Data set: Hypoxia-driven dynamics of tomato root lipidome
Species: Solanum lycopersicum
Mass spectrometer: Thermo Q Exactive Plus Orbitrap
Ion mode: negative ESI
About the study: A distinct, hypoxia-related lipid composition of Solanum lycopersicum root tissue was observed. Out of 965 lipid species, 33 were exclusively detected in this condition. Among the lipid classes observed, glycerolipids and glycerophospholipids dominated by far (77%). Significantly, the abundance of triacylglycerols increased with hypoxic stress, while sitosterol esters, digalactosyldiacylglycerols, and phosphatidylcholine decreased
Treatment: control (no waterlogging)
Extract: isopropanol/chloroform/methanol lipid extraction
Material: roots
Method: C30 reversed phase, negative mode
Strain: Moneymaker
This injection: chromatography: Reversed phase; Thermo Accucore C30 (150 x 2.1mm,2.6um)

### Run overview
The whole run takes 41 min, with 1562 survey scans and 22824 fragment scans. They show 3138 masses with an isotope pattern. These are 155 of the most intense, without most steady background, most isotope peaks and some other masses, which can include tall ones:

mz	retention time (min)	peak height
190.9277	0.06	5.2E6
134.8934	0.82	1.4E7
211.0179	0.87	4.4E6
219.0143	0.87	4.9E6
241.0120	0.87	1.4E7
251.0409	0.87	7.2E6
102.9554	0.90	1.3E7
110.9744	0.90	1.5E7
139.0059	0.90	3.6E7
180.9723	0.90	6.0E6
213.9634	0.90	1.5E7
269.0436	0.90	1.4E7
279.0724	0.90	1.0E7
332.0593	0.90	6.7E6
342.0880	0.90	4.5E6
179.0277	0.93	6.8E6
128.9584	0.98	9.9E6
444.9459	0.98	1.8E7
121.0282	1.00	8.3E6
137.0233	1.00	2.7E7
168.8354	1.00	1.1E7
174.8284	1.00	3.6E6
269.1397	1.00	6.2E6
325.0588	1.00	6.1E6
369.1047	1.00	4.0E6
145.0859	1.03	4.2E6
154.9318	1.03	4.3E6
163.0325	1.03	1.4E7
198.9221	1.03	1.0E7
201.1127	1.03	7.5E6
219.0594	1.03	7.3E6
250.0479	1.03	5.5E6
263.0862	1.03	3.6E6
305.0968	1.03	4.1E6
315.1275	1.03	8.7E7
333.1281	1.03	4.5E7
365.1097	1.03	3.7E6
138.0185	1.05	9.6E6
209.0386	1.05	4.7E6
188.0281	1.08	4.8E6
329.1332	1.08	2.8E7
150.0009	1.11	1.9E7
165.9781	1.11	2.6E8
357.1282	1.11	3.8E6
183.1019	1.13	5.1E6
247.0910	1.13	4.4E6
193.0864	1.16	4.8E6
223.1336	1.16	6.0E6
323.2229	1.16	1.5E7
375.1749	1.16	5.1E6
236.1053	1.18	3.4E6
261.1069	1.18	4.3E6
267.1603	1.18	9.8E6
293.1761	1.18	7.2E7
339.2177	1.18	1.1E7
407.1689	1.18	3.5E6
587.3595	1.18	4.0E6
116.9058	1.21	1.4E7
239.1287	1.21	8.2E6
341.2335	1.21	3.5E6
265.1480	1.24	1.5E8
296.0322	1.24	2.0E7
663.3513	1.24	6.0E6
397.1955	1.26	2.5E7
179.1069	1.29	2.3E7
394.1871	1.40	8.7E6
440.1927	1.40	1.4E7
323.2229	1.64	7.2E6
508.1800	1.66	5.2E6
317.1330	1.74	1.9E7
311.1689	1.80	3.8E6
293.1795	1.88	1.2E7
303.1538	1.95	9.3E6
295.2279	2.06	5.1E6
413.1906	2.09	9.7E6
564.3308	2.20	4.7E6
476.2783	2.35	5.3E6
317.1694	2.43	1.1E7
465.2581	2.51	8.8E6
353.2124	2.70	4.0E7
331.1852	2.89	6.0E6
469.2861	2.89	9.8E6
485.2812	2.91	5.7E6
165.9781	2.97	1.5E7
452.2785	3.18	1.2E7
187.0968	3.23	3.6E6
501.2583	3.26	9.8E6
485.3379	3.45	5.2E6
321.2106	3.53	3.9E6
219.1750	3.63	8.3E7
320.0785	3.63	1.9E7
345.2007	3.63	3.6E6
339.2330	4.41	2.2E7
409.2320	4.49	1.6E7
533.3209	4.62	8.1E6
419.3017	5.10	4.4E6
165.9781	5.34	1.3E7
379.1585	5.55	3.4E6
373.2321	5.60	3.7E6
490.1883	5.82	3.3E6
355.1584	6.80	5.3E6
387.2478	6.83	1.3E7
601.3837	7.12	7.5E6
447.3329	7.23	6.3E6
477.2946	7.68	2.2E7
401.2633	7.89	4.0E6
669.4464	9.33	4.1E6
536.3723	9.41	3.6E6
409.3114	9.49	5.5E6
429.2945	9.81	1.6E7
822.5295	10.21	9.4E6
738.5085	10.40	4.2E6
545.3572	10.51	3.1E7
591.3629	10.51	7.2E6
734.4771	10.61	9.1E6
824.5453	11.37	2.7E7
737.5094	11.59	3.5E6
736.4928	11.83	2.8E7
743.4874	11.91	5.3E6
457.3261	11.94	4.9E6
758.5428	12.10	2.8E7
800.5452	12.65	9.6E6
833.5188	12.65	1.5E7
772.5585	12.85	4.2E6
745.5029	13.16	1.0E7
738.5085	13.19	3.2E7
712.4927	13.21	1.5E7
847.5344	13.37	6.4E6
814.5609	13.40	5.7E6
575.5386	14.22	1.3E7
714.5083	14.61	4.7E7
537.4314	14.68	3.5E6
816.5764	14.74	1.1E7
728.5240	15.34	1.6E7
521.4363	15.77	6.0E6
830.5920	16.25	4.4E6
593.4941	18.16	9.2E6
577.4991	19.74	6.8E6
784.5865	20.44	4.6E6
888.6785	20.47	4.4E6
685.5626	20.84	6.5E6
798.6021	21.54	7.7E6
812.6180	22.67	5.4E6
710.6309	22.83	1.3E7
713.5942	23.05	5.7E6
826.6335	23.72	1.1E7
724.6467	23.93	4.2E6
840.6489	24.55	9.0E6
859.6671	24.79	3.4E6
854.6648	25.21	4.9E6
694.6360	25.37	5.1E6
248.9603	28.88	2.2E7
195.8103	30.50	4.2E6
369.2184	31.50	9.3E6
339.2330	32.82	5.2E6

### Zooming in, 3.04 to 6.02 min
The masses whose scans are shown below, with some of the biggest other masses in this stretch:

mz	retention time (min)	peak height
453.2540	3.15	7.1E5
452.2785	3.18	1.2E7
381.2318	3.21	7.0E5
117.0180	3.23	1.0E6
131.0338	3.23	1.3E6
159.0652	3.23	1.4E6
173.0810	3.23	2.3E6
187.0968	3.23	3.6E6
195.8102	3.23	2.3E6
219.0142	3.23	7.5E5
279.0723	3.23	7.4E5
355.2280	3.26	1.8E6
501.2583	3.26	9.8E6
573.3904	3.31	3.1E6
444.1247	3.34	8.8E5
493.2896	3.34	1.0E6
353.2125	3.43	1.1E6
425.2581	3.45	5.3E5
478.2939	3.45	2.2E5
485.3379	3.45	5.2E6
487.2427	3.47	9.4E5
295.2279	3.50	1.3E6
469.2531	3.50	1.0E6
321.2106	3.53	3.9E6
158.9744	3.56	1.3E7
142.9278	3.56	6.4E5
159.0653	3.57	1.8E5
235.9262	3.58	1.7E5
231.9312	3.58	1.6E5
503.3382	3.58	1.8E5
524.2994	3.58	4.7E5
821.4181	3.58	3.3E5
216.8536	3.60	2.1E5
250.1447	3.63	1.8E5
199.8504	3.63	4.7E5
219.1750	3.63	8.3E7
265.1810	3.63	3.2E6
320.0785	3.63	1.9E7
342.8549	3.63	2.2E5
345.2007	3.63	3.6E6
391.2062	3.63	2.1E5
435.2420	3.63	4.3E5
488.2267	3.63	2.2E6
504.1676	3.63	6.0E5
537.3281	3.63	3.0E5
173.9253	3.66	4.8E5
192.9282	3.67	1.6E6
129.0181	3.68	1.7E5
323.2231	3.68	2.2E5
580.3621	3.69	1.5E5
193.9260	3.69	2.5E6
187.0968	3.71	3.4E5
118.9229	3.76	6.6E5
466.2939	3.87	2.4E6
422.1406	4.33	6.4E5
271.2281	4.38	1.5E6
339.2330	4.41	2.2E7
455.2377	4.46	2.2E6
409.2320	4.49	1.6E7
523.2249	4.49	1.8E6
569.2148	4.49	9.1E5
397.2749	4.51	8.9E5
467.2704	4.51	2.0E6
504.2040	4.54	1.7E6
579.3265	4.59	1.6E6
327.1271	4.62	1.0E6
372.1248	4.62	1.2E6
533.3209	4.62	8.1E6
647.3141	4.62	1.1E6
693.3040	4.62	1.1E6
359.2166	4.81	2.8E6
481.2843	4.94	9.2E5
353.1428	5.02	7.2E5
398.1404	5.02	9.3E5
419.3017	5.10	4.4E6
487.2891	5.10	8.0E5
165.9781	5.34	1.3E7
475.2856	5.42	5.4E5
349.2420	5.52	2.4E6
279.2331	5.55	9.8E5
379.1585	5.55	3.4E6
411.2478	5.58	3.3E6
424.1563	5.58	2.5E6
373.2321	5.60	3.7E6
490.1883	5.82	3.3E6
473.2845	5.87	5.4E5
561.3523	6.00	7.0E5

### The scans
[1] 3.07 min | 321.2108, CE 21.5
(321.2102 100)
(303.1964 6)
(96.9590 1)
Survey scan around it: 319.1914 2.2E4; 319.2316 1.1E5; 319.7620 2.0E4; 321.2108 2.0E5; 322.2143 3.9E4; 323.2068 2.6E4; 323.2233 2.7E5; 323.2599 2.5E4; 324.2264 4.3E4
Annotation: Ion formula probably C16H33O4S-. A better scan would help confirm this.

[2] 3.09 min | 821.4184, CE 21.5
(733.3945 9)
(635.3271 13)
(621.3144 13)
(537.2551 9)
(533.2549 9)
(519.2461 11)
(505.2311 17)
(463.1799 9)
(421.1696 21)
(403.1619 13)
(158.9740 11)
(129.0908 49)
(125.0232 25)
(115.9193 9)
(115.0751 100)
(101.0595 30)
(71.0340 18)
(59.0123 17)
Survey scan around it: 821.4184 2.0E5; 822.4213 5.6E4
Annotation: Ion formula probably C39H65O18-.

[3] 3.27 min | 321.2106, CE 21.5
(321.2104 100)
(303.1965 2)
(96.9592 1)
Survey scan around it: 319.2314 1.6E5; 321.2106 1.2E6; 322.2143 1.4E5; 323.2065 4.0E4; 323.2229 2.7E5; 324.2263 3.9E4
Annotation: Ion formula probably C16H33O4S-. A better scan would help confirm this.

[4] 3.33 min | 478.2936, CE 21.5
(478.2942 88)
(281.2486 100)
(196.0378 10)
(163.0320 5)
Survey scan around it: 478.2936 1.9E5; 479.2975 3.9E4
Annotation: [M-H]- of LPE 18:1, C23H46NO7P (rule-based lipid annotation).

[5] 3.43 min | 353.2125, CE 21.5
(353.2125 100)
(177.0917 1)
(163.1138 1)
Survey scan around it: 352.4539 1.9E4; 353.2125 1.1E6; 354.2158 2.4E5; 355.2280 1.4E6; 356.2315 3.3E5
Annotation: Ion C23H29O3-, likely [M-H]- of C23H30O3; structure open. Likely class: Benzene and substituted derivatives.
Structure candidates for C23H30O3 [M-H]-, most likely first: Cc1cc(Cc2cc(C)cc(C(C)(C)C=O)c2O)c(O)c(C(C)(C)C)c1 (in silico) 0.10; Cc1cc(C(C)(C)C)cc(Cc2cc(C(C)(C)C)cc(C=O)c2O)c1O 0.09; Cc1cc(Cc2cc(C=O)cc(C(C)(C)C)c2O)c(O)c(C(C)(C)C)c1 (in silico) 0.04; bis(3-tert-butyl-2-hydroxy-5-methylphenyl)methanone, Cc1cc(C(=O)c2cc(C)cc(C(C)(C)C)c2O)c(O)c(C(C)(C)C)c1 0.03; not listed 0.74

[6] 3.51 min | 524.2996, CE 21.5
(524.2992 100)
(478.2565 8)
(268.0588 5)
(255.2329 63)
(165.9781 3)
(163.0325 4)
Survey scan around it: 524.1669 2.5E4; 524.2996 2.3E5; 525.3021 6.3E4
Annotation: The ion is C24H47NO9P-. Likely class: Glycerophospholipids.

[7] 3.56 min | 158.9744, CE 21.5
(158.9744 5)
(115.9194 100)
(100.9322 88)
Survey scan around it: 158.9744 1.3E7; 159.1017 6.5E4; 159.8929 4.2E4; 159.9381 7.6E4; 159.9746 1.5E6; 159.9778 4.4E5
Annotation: Reads as inorganic or metal-containing ion.

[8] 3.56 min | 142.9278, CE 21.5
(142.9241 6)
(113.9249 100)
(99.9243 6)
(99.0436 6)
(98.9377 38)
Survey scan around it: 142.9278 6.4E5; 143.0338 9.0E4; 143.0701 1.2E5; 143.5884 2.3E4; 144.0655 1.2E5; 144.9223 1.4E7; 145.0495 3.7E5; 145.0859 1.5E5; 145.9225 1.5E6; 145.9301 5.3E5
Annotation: Reads as inorganic or metal-containing ion.

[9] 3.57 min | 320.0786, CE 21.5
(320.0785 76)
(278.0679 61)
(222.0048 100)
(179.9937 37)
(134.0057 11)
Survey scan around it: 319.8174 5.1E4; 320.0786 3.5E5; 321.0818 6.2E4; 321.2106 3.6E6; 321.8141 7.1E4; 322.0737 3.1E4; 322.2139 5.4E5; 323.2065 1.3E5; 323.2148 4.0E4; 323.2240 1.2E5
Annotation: Precursor loses C2H2O to 278.0679. Ion formula probably C16H18NO2S2-.

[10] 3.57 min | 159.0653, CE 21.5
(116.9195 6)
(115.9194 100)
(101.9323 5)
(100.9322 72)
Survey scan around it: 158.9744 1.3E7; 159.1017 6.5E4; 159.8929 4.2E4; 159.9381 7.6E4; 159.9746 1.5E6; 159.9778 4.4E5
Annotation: Reads as inorganic or metal-containing ion. The spectrum may be mixed.

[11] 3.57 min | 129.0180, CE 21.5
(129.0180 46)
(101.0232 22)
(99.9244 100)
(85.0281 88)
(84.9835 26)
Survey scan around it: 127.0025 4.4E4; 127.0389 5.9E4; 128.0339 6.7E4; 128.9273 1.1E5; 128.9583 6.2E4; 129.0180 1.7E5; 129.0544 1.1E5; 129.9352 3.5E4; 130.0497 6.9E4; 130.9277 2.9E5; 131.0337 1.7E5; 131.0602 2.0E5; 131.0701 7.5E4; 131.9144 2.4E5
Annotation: Reads as inorganic or metal-containing ion. The spectrum may be mixed.

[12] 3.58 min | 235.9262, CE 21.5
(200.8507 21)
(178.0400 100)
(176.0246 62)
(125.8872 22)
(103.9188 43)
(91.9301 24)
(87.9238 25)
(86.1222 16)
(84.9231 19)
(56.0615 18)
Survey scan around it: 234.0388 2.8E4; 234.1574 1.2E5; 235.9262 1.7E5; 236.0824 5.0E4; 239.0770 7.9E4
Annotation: Reads as inorganic or metal-containing ion. A better scan would help confirm this.

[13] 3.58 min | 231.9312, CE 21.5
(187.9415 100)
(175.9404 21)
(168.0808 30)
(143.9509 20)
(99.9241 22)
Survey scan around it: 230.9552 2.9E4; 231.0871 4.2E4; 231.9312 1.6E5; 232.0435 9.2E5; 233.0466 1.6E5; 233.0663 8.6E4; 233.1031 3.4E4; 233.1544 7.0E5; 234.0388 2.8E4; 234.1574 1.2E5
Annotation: Reads as inorganic or metal-containing ion. The spectrum may be mixed.

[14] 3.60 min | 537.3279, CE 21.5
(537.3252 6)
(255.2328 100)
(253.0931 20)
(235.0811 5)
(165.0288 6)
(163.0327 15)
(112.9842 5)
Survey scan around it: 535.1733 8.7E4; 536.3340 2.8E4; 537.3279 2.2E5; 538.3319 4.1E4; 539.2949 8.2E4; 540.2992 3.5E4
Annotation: Ion formula probably C26H49O11-.

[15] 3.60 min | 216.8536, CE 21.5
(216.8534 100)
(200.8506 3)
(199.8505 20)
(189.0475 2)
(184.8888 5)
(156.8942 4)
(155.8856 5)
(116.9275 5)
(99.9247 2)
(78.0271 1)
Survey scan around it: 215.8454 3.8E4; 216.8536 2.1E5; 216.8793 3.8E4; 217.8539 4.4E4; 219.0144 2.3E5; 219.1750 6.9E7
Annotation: Reads as inorganic or metal-containing ion.

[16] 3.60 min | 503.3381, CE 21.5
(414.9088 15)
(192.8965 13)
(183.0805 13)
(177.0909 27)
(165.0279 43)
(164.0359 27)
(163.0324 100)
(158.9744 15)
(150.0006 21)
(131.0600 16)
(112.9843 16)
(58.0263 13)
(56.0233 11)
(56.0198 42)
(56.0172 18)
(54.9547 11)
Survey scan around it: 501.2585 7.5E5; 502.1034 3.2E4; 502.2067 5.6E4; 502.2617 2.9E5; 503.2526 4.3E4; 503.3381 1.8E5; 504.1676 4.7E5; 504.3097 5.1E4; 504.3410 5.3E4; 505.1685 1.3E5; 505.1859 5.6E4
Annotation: Ion formula probably C30H47O6-.

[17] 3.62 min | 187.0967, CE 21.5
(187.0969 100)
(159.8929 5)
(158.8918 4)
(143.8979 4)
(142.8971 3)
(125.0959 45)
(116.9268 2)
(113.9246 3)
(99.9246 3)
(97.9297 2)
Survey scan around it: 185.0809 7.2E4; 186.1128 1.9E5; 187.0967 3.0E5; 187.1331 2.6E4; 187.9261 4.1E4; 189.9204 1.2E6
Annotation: Reads as inorganic or metal-containing ion. A better scan would help confirm this.

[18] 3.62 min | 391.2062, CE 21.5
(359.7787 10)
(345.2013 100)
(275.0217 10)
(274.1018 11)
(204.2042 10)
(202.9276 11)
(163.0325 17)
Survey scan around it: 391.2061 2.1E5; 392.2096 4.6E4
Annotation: Precursor loses CH2O2 to 345.2013. Formula candidates: C21H31N2O3S-, score 0.37.

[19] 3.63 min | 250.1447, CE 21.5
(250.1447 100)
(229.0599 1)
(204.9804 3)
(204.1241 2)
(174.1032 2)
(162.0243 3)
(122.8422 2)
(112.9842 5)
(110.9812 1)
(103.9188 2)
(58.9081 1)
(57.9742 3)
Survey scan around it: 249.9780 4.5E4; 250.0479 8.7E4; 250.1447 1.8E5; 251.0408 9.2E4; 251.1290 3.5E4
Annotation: Reads as inorganic or metal-containing ion. A better scan would help confirm this.

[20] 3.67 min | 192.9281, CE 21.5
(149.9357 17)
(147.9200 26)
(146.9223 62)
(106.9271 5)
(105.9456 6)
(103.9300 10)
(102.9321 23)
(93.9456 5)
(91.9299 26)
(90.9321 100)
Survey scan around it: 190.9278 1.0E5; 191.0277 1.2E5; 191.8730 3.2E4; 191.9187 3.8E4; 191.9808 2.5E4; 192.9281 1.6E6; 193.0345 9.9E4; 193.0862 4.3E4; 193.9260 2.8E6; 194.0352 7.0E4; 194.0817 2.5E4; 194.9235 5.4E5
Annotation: Reads as inorganic or metal-containing ion.

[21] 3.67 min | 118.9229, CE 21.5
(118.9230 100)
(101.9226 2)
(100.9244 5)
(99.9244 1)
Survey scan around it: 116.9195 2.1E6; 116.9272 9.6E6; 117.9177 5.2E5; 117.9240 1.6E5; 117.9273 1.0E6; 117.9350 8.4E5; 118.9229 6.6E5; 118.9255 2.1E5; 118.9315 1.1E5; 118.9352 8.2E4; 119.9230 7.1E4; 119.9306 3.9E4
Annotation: Reads as inorganic or metal-containing ion.

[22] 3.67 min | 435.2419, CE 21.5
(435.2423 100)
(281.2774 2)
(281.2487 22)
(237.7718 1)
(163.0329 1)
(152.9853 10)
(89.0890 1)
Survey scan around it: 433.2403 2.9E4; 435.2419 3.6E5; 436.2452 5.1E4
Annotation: Ion formula probably C21H39O7S-. A better scan would help confirm this.

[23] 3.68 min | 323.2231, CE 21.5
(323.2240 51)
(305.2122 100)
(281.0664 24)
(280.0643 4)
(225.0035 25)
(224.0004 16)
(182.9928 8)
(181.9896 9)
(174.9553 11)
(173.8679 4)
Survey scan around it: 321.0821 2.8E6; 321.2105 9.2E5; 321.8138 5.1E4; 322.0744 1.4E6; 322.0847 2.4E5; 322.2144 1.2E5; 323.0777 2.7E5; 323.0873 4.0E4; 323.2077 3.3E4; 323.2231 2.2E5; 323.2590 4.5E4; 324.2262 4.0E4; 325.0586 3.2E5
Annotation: The ion is C19H31O4-.

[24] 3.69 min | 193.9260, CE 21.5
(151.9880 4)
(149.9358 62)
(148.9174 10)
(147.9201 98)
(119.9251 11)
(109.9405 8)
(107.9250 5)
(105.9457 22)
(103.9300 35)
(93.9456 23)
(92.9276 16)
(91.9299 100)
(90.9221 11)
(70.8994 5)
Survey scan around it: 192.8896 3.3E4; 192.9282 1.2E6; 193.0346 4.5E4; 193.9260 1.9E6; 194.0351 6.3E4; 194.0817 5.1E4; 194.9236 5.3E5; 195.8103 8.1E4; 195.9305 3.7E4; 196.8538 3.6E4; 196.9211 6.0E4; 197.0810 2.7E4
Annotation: Reads as inorganic or metal-containing ion.

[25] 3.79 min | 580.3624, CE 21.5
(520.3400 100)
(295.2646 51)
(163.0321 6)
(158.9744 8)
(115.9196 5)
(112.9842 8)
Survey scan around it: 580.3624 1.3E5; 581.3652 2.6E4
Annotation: Level 3: LPC 19:1 | C27H54NO7P | [M+HCOO]-.

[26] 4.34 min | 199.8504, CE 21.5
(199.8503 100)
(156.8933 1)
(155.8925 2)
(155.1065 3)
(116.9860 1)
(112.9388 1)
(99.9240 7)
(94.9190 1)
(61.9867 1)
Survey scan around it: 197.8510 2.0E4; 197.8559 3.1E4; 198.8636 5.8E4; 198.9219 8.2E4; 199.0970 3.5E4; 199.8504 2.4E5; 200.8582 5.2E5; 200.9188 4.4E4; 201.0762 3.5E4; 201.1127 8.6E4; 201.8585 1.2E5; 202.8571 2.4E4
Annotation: Reads as inorganic or metal-containing ion.

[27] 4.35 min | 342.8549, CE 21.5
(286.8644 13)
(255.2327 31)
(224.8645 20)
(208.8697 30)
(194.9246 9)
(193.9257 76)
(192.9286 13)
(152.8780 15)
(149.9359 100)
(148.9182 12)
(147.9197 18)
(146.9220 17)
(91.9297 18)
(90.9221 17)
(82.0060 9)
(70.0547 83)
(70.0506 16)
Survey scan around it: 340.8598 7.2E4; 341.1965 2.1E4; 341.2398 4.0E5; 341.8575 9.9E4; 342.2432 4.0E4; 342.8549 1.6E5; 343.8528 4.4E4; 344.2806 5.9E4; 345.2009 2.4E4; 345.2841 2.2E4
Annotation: Reads as inorganic or metal-containing ion.

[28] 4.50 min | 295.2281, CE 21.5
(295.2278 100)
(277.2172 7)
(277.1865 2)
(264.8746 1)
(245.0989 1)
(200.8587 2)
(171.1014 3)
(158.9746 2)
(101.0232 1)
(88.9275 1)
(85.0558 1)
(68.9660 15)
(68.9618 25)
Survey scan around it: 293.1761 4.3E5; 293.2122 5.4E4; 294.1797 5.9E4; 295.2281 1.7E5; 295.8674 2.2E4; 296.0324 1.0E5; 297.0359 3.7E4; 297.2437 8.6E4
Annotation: Precursor loses H2O to 277.2172. The ion is C18H31O3-. A better scan would help confirm this.

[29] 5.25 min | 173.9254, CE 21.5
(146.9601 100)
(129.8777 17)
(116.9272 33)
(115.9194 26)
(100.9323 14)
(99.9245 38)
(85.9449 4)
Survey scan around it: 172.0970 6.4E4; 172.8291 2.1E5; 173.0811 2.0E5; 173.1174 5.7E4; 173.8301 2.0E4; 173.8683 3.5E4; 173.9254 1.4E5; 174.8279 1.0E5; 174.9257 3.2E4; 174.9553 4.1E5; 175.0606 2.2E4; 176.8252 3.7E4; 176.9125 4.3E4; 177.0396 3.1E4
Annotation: Reads as inorganic or metal-containing ion.

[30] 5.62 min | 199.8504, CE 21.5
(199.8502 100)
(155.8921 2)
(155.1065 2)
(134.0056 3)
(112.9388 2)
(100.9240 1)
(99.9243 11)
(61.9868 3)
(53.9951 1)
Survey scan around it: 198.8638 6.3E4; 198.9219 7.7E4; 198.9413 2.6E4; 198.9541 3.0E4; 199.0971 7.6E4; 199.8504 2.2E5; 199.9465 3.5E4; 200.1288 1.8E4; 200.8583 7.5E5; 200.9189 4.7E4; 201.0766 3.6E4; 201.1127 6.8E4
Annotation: Reads as inorganic or metal-containing ion.

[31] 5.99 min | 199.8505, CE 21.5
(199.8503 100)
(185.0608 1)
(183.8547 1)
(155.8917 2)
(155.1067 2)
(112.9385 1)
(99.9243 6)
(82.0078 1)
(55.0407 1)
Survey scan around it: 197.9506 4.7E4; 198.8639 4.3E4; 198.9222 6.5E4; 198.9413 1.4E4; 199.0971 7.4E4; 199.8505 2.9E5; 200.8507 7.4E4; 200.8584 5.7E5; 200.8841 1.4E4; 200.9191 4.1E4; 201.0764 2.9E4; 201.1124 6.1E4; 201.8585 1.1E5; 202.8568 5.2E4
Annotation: Reads as inorganic or metal-containing ion.

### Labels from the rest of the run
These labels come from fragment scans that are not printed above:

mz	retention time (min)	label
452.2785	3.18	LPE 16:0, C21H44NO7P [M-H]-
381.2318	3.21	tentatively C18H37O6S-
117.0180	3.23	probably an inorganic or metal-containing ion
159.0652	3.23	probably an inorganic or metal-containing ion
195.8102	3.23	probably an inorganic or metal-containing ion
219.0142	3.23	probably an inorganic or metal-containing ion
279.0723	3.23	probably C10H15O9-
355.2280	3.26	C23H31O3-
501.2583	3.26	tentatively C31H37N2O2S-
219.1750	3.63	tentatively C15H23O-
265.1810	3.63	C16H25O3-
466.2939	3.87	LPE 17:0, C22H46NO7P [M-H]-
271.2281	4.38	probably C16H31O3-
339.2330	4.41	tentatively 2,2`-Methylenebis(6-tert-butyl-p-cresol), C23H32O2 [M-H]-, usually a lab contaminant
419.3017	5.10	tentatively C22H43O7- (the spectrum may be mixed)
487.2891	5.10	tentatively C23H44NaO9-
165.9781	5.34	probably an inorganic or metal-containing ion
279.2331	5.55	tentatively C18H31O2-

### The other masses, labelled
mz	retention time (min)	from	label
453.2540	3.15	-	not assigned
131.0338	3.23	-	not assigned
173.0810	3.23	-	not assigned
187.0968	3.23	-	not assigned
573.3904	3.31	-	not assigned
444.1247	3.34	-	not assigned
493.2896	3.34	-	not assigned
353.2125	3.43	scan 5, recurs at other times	probably C23H30O3 [M-H]- (perhaps background, or a peak's tail)
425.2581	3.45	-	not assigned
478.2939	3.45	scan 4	LPE 18:1, C23H46NO7P [M-H]-
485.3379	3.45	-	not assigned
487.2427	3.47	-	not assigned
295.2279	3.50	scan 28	probably C18H31O3-
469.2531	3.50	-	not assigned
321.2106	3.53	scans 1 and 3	tentatively C16H33O4S-
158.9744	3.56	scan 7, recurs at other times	probably an inorganic or metal-containing ion (perhaps background, or a peak's tail)
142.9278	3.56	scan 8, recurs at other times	probably an inorganic or metal-containing ion (perhaps background, or a peak's tail)
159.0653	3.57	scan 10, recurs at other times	probably an inorganic or metal-containing ion (perhaps background, or a peak's tail)
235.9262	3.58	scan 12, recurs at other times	probably an inorganic or metal-containing ion (perhaps background, or a peak's tail)
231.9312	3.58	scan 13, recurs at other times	probably an inorganic or metal-containing ion (perhaps background, or a peak's tail)
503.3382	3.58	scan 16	tentatively C30H47O6-
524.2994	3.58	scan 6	C24H47NO9P-
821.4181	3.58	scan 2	tentatively C39H65O18-
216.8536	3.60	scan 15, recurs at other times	probably an inorganic or metal-containing ion (perhaps background, or a peak's tail)
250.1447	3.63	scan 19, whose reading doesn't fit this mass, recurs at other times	not assigned (perhaps background, or a peak's tail)
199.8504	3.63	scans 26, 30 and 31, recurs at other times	probably an inorganic or metal-containing ion (perhaps background, or a peak's tail)
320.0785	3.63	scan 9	tentatively C16H18NO2S2-
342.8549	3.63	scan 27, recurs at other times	probably an inorganic or metal-containing ion (perhaps background, or a peak's tail)
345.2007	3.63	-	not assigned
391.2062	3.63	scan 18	not assigned
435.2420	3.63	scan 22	tentatively C21H39O7S-
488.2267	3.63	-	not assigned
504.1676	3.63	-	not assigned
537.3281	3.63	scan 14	tentatively C26H49O11-
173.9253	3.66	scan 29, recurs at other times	probably an inorganic or metal-containing ion (perhaps background, or a peak's tail)
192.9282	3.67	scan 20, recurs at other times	probably an inorganic or metal-containing ion (perhaps background, or a peak's tail)
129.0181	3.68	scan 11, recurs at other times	probably an inorganic or metal-containing ion (perhaps background, or a peak's tail)
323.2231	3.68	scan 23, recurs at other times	C19H31O4- (perhaps background, or a peak's tail)
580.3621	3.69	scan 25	LPC 19:1, C27H54NO7P [M+HCOO]-
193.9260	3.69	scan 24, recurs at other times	probably an inorganic or metal-containing ion (perhaps background, or a peak's tail)
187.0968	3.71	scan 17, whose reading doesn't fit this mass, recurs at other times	not assigned (perhaps background, or a peak's tail)
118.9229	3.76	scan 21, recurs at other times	probably an inorganic or metal-containing ion (perhaps background, or a peak's tail)
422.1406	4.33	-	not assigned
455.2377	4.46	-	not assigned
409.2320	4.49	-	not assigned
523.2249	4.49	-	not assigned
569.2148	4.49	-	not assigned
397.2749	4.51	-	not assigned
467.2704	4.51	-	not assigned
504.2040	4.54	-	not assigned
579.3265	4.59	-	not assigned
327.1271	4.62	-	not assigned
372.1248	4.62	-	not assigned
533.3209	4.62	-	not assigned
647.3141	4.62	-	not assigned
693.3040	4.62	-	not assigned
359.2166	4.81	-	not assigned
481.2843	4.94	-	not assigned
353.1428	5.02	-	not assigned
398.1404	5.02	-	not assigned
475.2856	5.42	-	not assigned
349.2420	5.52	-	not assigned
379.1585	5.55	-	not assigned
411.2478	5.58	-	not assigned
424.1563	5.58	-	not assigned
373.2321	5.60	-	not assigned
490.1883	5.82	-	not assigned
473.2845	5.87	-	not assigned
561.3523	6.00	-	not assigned